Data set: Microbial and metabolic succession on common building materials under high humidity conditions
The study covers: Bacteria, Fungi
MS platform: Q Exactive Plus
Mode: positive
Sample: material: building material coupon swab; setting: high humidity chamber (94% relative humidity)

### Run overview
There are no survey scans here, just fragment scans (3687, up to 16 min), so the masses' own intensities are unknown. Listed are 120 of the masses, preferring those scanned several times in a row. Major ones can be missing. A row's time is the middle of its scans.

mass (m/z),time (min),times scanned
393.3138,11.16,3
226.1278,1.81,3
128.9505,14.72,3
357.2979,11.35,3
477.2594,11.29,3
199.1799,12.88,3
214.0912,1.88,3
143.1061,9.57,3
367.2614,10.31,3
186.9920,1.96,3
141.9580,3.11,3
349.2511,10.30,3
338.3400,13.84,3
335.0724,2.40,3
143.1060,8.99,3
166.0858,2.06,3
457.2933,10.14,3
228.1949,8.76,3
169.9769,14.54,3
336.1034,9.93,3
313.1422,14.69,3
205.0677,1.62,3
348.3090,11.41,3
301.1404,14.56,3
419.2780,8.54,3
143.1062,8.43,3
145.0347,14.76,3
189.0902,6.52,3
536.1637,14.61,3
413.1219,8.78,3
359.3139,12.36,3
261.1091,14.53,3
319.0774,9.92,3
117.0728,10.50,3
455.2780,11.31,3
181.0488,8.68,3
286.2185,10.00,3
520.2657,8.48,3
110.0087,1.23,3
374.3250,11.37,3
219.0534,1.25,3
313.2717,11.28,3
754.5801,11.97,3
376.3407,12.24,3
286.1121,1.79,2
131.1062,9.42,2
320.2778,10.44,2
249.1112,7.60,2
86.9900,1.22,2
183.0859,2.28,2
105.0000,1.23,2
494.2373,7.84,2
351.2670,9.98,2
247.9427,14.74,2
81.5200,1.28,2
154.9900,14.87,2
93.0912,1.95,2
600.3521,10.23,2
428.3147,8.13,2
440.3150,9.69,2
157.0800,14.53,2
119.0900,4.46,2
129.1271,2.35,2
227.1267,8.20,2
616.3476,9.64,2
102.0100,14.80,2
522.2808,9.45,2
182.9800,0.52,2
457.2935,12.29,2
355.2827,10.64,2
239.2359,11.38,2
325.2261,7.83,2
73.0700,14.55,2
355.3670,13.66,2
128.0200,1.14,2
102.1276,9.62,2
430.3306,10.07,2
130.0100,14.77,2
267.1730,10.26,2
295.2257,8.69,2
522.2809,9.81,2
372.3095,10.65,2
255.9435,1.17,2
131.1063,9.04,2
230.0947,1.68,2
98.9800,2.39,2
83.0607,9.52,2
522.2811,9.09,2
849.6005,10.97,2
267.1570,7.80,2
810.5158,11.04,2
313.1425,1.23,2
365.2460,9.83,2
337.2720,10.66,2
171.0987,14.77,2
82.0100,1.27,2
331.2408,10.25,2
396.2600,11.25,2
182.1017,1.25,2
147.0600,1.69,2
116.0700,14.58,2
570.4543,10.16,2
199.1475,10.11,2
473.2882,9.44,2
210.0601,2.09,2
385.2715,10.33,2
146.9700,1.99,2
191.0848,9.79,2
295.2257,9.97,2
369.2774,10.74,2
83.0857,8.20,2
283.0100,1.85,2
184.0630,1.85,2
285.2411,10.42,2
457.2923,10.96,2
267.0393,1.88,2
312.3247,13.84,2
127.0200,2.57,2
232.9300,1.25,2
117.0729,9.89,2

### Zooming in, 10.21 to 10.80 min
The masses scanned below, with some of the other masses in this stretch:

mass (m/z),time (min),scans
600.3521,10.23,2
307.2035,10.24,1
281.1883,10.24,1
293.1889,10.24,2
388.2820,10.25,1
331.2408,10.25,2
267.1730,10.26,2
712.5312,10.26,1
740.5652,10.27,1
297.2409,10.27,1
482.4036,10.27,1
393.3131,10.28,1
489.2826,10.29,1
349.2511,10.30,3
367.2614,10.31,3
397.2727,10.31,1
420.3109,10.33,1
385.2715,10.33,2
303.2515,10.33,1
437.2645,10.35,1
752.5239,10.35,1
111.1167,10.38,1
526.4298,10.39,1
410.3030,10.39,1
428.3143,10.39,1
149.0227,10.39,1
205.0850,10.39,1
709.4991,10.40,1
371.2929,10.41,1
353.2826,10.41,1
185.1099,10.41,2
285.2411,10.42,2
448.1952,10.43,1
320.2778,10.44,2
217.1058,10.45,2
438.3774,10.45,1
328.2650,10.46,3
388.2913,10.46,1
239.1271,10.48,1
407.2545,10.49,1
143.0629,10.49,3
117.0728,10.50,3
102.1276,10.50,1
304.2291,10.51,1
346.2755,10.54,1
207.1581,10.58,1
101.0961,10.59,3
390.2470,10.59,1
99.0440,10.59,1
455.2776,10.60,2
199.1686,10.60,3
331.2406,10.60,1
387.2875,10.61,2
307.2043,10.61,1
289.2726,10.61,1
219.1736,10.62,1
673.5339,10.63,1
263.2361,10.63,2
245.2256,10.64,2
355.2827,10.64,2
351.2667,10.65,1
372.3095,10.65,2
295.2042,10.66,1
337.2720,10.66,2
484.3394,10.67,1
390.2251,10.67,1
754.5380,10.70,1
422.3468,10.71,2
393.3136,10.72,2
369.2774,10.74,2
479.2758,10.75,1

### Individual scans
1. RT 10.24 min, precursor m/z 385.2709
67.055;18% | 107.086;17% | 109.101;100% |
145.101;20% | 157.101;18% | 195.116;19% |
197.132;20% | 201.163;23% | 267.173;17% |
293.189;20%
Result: The ion is C25H37O3+. Estimated probability 1.00. Likely class: Prenol lipids.
Assigned peaks:
267.173 C19H23O+ (C6H14O2 lost)
201.163 C15H21+ (C10H16O3 lost)
197.132 C15H17+ (C10H20O3 lost)
195.116 C15H15+ (C10H22O3 lost)
157.101 C12H13+
145.101 C11H13+
109.101 C8H13+
107.086 C8H11+
67.055 C5H7+

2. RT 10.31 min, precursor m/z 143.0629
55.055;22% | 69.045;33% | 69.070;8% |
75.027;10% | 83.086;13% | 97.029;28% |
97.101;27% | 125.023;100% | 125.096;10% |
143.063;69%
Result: Best ion formula, uncertain: C6H11N2S+. The call may need more than this one scan.

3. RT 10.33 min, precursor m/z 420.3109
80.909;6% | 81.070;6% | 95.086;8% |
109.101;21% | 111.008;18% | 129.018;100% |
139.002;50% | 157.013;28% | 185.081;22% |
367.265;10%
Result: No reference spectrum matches. Candidate ion formulas, none certain: C25H42NO4+, score 0.51; C22H46NO4S+, score 0.09. If right, neutral C25H41NO4, [M+H]+. If C25H42NO4+: assigned ions: 367.265 C25H35O2+, 185.081 C9H13O4+, 129.018 C5H5O4+, 111.008 C5H3O3+, 109.101 C8H13+, 95.086 C7H11+, 81.070 C6H9+.

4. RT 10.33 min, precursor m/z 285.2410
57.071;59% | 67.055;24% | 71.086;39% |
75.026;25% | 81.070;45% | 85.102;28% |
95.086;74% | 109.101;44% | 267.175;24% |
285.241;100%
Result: The ion is C17H33O3+. Estimated probability 1.00. Likely class: Glycerolipids.
Assigned peaks:
285.241 precursor
109.101 C8H13+ (C9H20O3 lost)
95.086 C7H11+ (C10H22O3 lost)
85.102 C6H13+
81.070 C6H9+
71.086 C5H11+
67.055 C5H7+
57.071 C4H9+

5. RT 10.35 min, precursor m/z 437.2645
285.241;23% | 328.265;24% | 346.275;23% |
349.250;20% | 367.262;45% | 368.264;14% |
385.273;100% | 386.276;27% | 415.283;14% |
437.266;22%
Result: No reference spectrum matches. No formula scored well.

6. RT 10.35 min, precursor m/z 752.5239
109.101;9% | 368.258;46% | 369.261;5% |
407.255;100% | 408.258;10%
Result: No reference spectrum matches. Candidate ion formulas, none certain: C42H75NO8P+, score 0.12; C40H75NNaO10+, score 0.08. Small ions: 109.101 C8H13+.

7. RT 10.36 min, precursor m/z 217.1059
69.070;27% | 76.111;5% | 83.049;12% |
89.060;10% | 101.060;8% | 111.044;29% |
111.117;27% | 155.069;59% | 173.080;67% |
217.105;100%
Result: Tentatively Lactone G (AA-DEG), O=C1CCCCC(=O)OCCOCCO1 (C10H16O5, [M+H]+). Estimated probability 0.67.
Assigned peaks:
217.105 precursor
173.080 C8H13O4+ (C2H4O lost)
155.069 C8H11O3+ (C2H6O2 lost)
111.117 C8H15+ (C2H2O5 lost)
111.044 C6H7O2+ (C4H10O3 lost)
101.060 C5H9O2+ (C5H8O3 lost)
89.060 C4H9O2+ (C6H8O3 lost)
83.049 C5H7O+ (C5H10O4 lost)
69.070 C5H9+ (C5H8O5 lost)
Possible structures (probability):
Lactone G (AA-DEG), O=C1CCCCC(=O)OCCOCCO1 as [M+H]+ 67%
bis(2-hydroxyethyl) hexanedioate, O=C(CCCCC(=O)OCCO)OCCO as [M+H-H2O]+ 7%
6-[2-(2-hydroxyethoxy)ethoxy]-6-oxohexanoic acid, O=C(O)CCCCC(=O)OCCOCCO as [M+H-H2O]+ 6%
not listed 20%

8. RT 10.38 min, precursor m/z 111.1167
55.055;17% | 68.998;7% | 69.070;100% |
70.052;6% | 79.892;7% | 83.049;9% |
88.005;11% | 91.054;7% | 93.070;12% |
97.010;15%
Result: The ion is C8H15+. Estimated probability 1.00.
Assigned peaks:
69.070 C5H9+ (C3H6 lost)
55.055 C4H7+ (C4H8 lost)

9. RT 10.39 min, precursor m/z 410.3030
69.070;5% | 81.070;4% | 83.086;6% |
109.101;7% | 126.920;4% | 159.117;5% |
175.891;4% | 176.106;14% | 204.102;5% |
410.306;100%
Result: Best ion formula, uncertain: C27H40NO2+. Estimated probability 0.71.
Assigned peaks:
410.306 precursor
204.102 C12H14NO2+
176.106 C11H14NO+
159.117 C12H15+
109.101 C8H13+
83.086 C6H11+
81.070 C6H9+
69.070 C5H9+

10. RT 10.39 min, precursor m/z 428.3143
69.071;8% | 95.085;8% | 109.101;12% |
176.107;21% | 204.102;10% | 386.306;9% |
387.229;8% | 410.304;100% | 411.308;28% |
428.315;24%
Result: C27H42NO3+; most likely C27H41NO3 as [M+H]+. No structure assigned. Estimated probability 0.71.
Assigned peaks:
428.315 precursor
410.304 C27H40NO2+ (H2O lost)
386.306 C25H40NO2+ (C2H2O lost)
204.102 C12H14NO2+
176.107 C11H14NO+
109.101 C8H13+
95.085 C7H11+
69.071 C5H9+
Possible structures for C27H41NO3 [M+H]+ (probability):
Sipeimone, CC1CCC2N(C1)CC1C3CC4C(CC(=O)C5CC(=O)CCC54C)C3CCC1C2(C)O 13%
CC(C)=CC=CC(C)C1CCC2(C)CC3C4=C(CCC12)C(=O)N(CCO)C4CC3(C)O 3%
not listed 84%

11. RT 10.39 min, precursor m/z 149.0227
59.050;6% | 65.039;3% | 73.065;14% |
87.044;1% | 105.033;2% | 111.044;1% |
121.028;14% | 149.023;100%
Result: The ion is C8H5O3+. May be an in-source fragment.

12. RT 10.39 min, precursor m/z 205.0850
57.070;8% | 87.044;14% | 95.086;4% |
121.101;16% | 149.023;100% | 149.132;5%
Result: The ion is C12H13O3+. Estimated probability 1.00.
Assigned peaks:
149.023 C8H5O3+ (C4H8 lost)
121.101 C9H13+ (C3O3 lost)
87.044 C4H7O2+ (C8H6O lost)
57.070 C4H9+ (C8H4O3 lost)

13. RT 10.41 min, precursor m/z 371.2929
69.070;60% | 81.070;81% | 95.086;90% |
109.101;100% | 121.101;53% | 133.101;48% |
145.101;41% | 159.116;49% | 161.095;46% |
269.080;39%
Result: The ion is C25H39O2+. Estimated probability 1.00.
Assigned peaks:
161.095 C11H13O+
159.116 C12H15+
145.101 C11H13+
133.101 C10H13+
121.101 C9H13+
109.101 C8H13+
95.086 C7H11+
81.070 C6H9+
69.070 C5H9+

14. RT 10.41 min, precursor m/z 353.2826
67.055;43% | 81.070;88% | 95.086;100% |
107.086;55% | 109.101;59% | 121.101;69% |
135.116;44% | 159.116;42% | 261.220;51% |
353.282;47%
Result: The ion is C25H37O+. Another ion of the same compound would help confirm this. Estimated probability 0.97.
Assigned peaks:
353.282 precursor
261.220 C18H29O+ (C7H8 lost)
159.116 C12H15+ (C13H22O lost)
135.116 C10H15+
121.101 C9H13+
109.101 C8H13+
107.086 C8H11+
95.086 C7H11+
81.070 C6H9+
67.055 C5H7+

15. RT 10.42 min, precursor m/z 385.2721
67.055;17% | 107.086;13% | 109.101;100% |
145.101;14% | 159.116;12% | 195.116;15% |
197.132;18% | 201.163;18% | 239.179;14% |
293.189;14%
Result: The ion is C25H37O3+. Estimated probability 1.00.
Assigned peaks:
239.179 C18H23+ (C7H14O3 lost)
201.163 C15H21+ (C10H16O3 lost)
197.132 C15H17+ (C10H20O3 lost)
195.116 C15H15+ (C10H22O3 lost)
159.116 C12H15+
145.101 C11H13+
109.101 C8H13+
107.086 C8H11+
67.055 C5H7+

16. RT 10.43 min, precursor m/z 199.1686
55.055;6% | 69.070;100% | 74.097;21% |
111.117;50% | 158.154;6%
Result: C12H23O2+; most likely C12H22O2 as [M+H]+. No structure assigned. Estimated probability 0.88.
Assigned peaks:
111.117 C8H15+ (C4H8O2 lost)
69.070 C5H9+ (C7H14O2 lost)
55.055 C4H7+ (C8H16O2 lost)

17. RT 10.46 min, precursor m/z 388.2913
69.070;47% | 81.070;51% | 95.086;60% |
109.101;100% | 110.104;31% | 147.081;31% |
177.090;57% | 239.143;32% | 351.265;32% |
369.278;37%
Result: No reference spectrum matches. No formula scored well. Small ions: 109.101 C8H13+, 95.086 C7H11+, 81.070 C6H9+, 69.070 C5H9+.

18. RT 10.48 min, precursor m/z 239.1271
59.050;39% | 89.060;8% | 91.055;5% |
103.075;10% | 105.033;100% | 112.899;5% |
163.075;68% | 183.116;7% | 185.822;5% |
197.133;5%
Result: C13H19O4+; most likely C13H18O4 as [M+H]+. No structure assigned. Estimated probability 0.98.
Assigned peaks:
163.075 C10H11O2+ (C3H8O2 lost)
105.033 C7H5O+ (C6H14O3 lost)
103.075 C5H11O2+ (C8H8O2 lost)
91.055 C7H7+ (C6H12O4 lost)
89.060 C4H9O2+ (C9H10O2 lost)
59.050 C3H7O+ (C10H12O3 lost)
Possible structures for C13H18O4 [M+H]+ (probability):
2-[2-(2-methoxyethoxy)ethoxy]-1-phenylethanone, COCCOCCOCC(=O)c1ccccc1 14%
1-(2-hydroxypropoxy)propan-2-yl benzoate, CC(O)COCC(C)OC(=O)c1ccccc1 9%
not listed 77%

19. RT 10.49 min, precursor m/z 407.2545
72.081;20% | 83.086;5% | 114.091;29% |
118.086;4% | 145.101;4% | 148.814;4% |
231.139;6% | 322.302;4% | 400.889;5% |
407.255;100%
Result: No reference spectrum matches. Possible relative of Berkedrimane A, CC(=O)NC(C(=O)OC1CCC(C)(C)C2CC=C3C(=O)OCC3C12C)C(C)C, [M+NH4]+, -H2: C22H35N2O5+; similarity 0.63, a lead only. No formula scored well. Small ions: 145.101 C11H13+, 118.086 C5H12NO2+, 83.086 C6H11+, 72.081 C4H10N+.

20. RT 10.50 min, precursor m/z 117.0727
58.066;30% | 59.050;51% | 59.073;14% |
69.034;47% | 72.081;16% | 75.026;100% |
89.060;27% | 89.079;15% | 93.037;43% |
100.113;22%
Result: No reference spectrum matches. No formula scored well. Precursor loses C3H6 to 75.026.

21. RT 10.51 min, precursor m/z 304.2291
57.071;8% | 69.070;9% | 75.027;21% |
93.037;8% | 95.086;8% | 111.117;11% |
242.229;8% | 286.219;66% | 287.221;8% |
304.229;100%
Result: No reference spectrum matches. Candidate ion formulas, none certain: C16H34NO2S+, score 0.44. Precursor loses H2O to 286.219. Small ions: 111.117 C8H15+, 95.086 C7H11+, 69.070 C5H9+, 57.071 C4H9+.

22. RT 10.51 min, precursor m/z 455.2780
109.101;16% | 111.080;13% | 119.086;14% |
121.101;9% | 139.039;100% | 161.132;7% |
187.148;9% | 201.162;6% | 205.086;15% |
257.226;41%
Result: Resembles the [M+H]+ spectrum of Chevalone C (CC(=O)OC1CCC2(C)C(CCC3(C)C4Cc5c(oc(C)cc5=O)OC4(C)CCC32)C1(C)C, m/z 457.2949); the precursor differs by -H2. (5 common, 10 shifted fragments) Formula C28H38O5, [M+H]+. Most simply two fewer hydrogens (one more ring or double bond), position undetermined. The link is tentative.
Assigned peaks:
257.226 C19H29+ (C9H10O5 lost)
205.086 C12H13O3+
201.162 C15H21+
187.148 C14H19+
161.132 C12H17+
139.039 C7H7O3+
121.101 C9H13+
119.086 C9H11+
109.101 C8H13+

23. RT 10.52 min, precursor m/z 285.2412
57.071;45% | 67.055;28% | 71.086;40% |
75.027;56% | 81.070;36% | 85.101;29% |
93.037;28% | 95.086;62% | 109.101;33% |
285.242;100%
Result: The ion is C17H33O3+. Estimated probability 1.00. Likely class: Glycerolipids.
Assigned peaks:
285.242 precursor
109.101 C8H13+ (C9H20O3 lost)
95.086 C7H11+ (C10H22O3 lost)
85.101 C6H13+
81.070 C6H9+
71.086 C5H11+
67.055 C5H7+
57.071 C4H9+

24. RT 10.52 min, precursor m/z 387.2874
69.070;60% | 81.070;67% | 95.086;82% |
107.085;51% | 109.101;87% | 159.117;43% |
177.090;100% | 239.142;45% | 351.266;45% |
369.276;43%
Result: The ion is C25H39O3+. Estimated probability 1.00.
Assigned peaks:
351.266 C25H35O+ (2 H2O lost)
177.090 C11H13O2+
159.117 C12H15+
109.101 C8H13+
107.085 C8H11+
95.086 C7H11+
81.070 C6H9+
69.070 C5H9+
Possible structures for C25H38O3 [M+H]+ (probability):
6-epi-ophiobolin C, CC(C)=CCCC(C)C1CCC2(C)CC3C(C(=O)CC3(C)O)C(C=O)=CCC12 20%
not listed 80%

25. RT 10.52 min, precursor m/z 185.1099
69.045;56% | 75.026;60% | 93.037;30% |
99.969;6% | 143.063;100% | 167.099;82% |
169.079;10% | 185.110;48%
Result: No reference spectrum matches. No formula scored well. Precursor loses H2O to 167.099, C3H6 to 143.063. Small ions: 69.045 C3H5N2+.

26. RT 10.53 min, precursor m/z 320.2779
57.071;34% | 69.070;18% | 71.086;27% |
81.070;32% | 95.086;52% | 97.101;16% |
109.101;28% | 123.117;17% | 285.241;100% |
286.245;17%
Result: C17H38NO4+; most likely C17H34O4 as [M+NH4]+. No structure assigned. Estimated probability 0.99. Likely class: Glycerolipids.
Assigned peaks:
285.241 C17H33O3+ (H2O + NH3 lost)
123.117 C9H15+
109.101 C8H13+
97.101 C7H13+
95.086 C7H11+
81.070 C6H9+
71.086 C5H11+
69.070 C5H9+
57.071 C4H9+

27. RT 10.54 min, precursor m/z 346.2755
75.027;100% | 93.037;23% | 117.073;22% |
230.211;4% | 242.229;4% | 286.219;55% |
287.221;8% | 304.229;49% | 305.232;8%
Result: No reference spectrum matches. Candidate ion formulas, none certain: C19H40NO2S+, score 0.18. Precursor loses C3H6 to 304.229.

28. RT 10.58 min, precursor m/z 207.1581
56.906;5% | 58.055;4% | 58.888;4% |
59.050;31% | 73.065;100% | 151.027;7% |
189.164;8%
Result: C10H23O4+; most likely C10H22O4 as [M+H]+. No structure assigned. Estimated probability 0.97. Likely class: Organooxygen compounds.
Assigned peaks:
73.065 C4H9O+ (C6H14O3 lost)
59.050 C3H7O+ (C7H16O3 lost)
Possible structures for C10H22O4 [M+H]+ (probability):
COCC(C)OCC(C)OCC(C)O 44%
2-[2-(2-methoxypropoxy)propoxy]propan-1-ol, COC(C)COC(C)COC(C)CO 4%
not listed 52%

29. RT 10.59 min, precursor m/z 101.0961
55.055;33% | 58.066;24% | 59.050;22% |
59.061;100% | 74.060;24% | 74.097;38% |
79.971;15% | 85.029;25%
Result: Best ion formula, uncertain: C6H13O+. Some main peaks are unassigned, so the spectrum may be mixed.

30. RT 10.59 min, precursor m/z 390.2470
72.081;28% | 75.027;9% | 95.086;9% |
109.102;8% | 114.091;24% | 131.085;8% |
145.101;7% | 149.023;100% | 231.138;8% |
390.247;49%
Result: Best ion formula, uncertain: C19H36NO7+. The call may need more than this one scan. Estimated probability 0.53.
Assigned peaks:
390.247 precursor
149.023 C8H5O3+
145.101 C11H13+
131.085 C10H11+
114.091 C6H12NO+
109.102 C8H13+
95.086 C7H11+
72.081 C4H10N+

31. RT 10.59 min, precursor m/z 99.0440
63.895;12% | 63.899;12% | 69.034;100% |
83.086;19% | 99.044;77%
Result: C5H7O2+; most likely C5H6O2 as [M+H]+. No structure assigned. Estimated probability 0.88.
Assigned peaks:
99.044 precursor
69.034 C4H5O+ (CH2O lost)

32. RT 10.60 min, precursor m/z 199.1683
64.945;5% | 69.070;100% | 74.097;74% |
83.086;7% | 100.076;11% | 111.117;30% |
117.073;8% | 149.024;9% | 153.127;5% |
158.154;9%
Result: C12H23O2+; most likely C12H22O2 as [M+H]+. No structure assigned. Estimated probability 0.96.
Assigned peaks:
153.127 C10H17O+ (C2H6O lost)
111.117 C8H15+ (C4H8O2 lost)
83.086 C6H11+ (C6H12O2 lost)
69.070 C5H9+ (C7H14O2 lost)

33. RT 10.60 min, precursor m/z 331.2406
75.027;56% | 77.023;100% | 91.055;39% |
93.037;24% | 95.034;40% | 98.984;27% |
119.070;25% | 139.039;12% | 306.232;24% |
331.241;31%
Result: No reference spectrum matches. No formula scored well. Small ions: 119.070 C5H11O3+, 91.055 C7H7+, 77.023 C2H5O3+. Possible markers: 91.055 (benzyl or tropylium).

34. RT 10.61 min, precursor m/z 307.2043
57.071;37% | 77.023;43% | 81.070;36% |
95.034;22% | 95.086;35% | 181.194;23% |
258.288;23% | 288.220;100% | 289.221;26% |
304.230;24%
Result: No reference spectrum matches. No formula scored well. Small ions: 95.086 C7H11+, 81.070 C6H9+, 77.023 C2H5O3+, 57.071 C4H9+.

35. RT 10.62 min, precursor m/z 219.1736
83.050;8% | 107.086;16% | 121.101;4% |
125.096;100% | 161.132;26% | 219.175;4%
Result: The ion is C15H23O+. Estimated probability 1.00.
Assigned peaks:
219.175 precursor
161.132 C12H17+ (C3H6O lost)
125.096 C8H13O+ (C7H10 lost)
121.101 C9H13+ (C6H10O lost)
107.086 C8H11+ (C7H12O lost)
83.050 C5H7O+ (C10H16 lost)

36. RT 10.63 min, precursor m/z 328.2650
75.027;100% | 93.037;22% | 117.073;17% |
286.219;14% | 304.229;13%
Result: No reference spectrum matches. Candidate ion formulas, none certain: C19H38NOS+, score 0.29. Precursor loses C3H6 to 286.219.

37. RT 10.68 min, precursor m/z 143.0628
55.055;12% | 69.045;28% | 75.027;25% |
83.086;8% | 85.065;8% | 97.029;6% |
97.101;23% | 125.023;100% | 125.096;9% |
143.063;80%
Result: Best ion formula, uncertain: C6H11N2S+. This scan alone may not settle the call.

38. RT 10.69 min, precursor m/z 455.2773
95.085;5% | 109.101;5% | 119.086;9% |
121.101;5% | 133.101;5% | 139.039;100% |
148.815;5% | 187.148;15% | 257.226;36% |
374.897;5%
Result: C28H39O5+; most likely C28H38O5 as [M+H]+. No structure assigned. Estimated probability 0.81.
Assigned peaks:
257.226 C19H29+ (C9H10O5 lost)
187.148 C14H19+
139.039 C7H7O3+
133.101 C10H13+
121.101 C9H13+
119.086 C9H11+
109.101 C8H13+
95.085 C7H11+

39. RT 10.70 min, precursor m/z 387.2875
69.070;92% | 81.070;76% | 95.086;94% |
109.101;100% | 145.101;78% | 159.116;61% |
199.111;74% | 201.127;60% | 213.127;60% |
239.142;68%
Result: C25H39O3+; most likely C25H38O3 as [M+H]+. No structure assigned. Estimated probability 0.92. Likely class: Prenol lipids.
Assigned peaks:
213.127 C15H17O+ (C10H22O2 lost)
201.127 C14H17O+ (C11H22O2 lost)
199.111 C14H15O+ (C11H24O2 lost)
159.116 C12H15+
145.101 C11H13+
109.101 C8H13+
95.086 C7H11+
81.070 C6H9+
69.070 C5H9+
Possible structures for C25H38O3 [M+H]+ (probability):
6-epi-ophiobolin C, CC(C)=CCCC(C)C1CCC2(C)CC3C(C(=O)CC3(C)O)C(C=O)=CCC12 26%
CC(C)=CC=CC(C)C1CCC2(C)CC3C4C(=CCC12)COC4(O)CC3(C)O 3%
not listed 71%

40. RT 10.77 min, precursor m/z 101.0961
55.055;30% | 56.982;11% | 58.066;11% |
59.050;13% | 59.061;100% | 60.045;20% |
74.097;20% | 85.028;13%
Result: Best ion formula, uncertain: C6H13O+. This scan alone may not settle the call. Some main peaks are unassigned, so the spectrum may be mixed.

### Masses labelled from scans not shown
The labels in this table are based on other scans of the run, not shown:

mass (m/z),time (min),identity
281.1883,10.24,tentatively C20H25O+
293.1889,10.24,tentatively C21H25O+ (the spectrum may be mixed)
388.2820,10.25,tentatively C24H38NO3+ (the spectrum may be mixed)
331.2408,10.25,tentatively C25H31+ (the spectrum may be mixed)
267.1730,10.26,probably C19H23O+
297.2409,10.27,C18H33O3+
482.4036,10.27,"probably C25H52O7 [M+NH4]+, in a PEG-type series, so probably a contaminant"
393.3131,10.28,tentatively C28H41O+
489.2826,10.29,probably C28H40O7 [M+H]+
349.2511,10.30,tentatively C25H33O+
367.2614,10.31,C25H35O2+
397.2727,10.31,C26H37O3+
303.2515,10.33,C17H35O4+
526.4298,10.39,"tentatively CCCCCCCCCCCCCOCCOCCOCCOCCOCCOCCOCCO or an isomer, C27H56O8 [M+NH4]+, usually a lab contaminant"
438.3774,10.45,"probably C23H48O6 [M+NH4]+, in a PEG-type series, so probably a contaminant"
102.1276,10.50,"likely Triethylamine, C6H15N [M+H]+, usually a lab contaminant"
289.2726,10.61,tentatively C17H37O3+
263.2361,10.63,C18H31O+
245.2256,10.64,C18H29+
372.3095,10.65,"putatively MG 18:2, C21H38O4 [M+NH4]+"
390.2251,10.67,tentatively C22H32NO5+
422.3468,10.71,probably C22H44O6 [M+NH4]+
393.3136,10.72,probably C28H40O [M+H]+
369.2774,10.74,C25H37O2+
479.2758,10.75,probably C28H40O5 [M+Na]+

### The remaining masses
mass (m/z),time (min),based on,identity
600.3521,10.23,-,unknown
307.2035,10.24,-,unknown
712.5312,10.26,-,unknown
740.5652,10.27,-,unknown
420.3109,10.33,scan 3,unknown
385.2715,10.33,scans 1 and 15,C25H37O3+
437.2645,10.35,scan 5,unknown
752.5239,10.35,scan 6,unknown
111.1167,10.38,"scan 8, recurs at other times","C8H15+ (perhaps background, or a peak's tail)"
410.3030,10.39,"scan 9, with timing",probably [M+H-H2O]+ of the molecule that gives 428.3143 (C27H41NO3)
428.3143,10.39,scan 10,probably C27H41NO3 [M+H]+
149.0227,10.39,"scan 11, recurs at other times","probably C8H5O3+ (perhaps background, or a peak's tail)"
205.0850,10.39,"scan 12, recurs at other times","C12H13O3+ (perhaps background, or a peak's tail)"
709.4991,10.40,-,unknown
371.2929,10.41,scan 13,C25H39O2+
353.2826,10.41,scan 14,probably C25H37O+
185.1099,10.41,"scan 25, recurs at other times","unknown (perhaps background, or a peak's tail)"
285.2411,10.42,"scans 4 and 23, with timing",probably [M+H-H2O]+ of the molecule that gives 320.2778 (C17H34O4)
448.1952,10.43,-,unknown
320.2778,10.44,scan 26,probably C17H34O4 [M+NH4]+
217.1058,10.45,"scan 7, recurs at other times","tentatively Lactone G (AA-DEG), C10H16O5 [M+H]+, usually a lab contaminant (perhaps background, or a peak's tail)"
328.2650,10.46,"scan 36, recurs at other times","unknown (perhaps background, or a peak's tail)"
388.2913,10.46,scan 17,unknown
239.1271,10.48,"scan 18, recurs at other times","probably C13H18O4 [M+H]+ (perhaps background, or a peak's tail)"
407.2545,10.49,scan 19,unknown
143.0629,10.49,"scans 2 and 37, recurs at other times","tentatively C6H11N2S+ (perhaps background, or a peak's tail)"
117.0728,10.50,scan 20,unknown
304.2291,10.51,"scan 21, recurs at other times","unknown (perhaps background, or a peak's tail)"
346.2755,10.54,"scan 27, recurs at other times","unknown (perhaps background, or a peak's tail)"
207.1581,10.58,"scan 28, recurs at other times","probably C10H22O4 [M+H]+ (perhaps background, or a peak's tail)"
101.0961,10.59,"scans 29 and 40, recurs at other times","tentatively C6H13O+ (the spectrum may be mixed) (perhaps background, or a peak's tail)"
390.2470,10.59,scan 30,tentatively C19H36NO7+
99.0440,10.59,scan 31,probably C5H6O2 [M+H]+
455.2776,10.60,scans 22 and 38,probably C28H38O5 [M+H]+
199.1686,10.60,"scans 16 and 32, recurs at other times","probably C12H22O2 [M+H]+ (perhaps background, or a peak's tail)"
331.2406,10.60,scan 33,unknown
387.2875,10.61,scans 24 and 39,probably C25H38O3 [M+H]+
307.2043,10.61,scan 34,unknown
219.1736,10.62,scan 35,C15H23O+
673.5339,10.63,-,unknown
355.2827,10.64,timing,probably [M+H]+ of the molecule that gives 372.3095 (putatively MG 18:2)
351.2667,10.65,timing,probably [M+H-2H2O]+ of the molecule that gives 387.2875 (C25H38O3)
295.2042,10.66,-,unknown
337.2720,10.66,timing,probably [M+H-H2O]+ of the molecule that gives 372.3095 (putatively MG 18:2)
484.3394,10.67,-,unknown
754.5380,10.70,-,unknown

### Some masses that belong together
- At 10.39 min, 2 masses probably come from one molecule, C27H41NO3: 428.3143 [M+H]+ and 410.3030 [M+H-H2O]+.
- At 10.44 min, 2 masses probably come from one molecule, C17H34O4: 320.2778 [M+NH4]+ and 285.2411 [M+H-H2O]+.
- At 10.61 min, 2 masses probably come from one molecule, C25H38O3: 387.2875 [M+H]+ and 351.2667 [M+H-2H2O]+.
- At 10.65 min, 3 masses probably come from one molecule, putatively MG 18:2 (C21H38O4): 372.3095 [M+NH4]+, 355.2827 [M+H]+ and 337.2720 [M+H-H2O]+.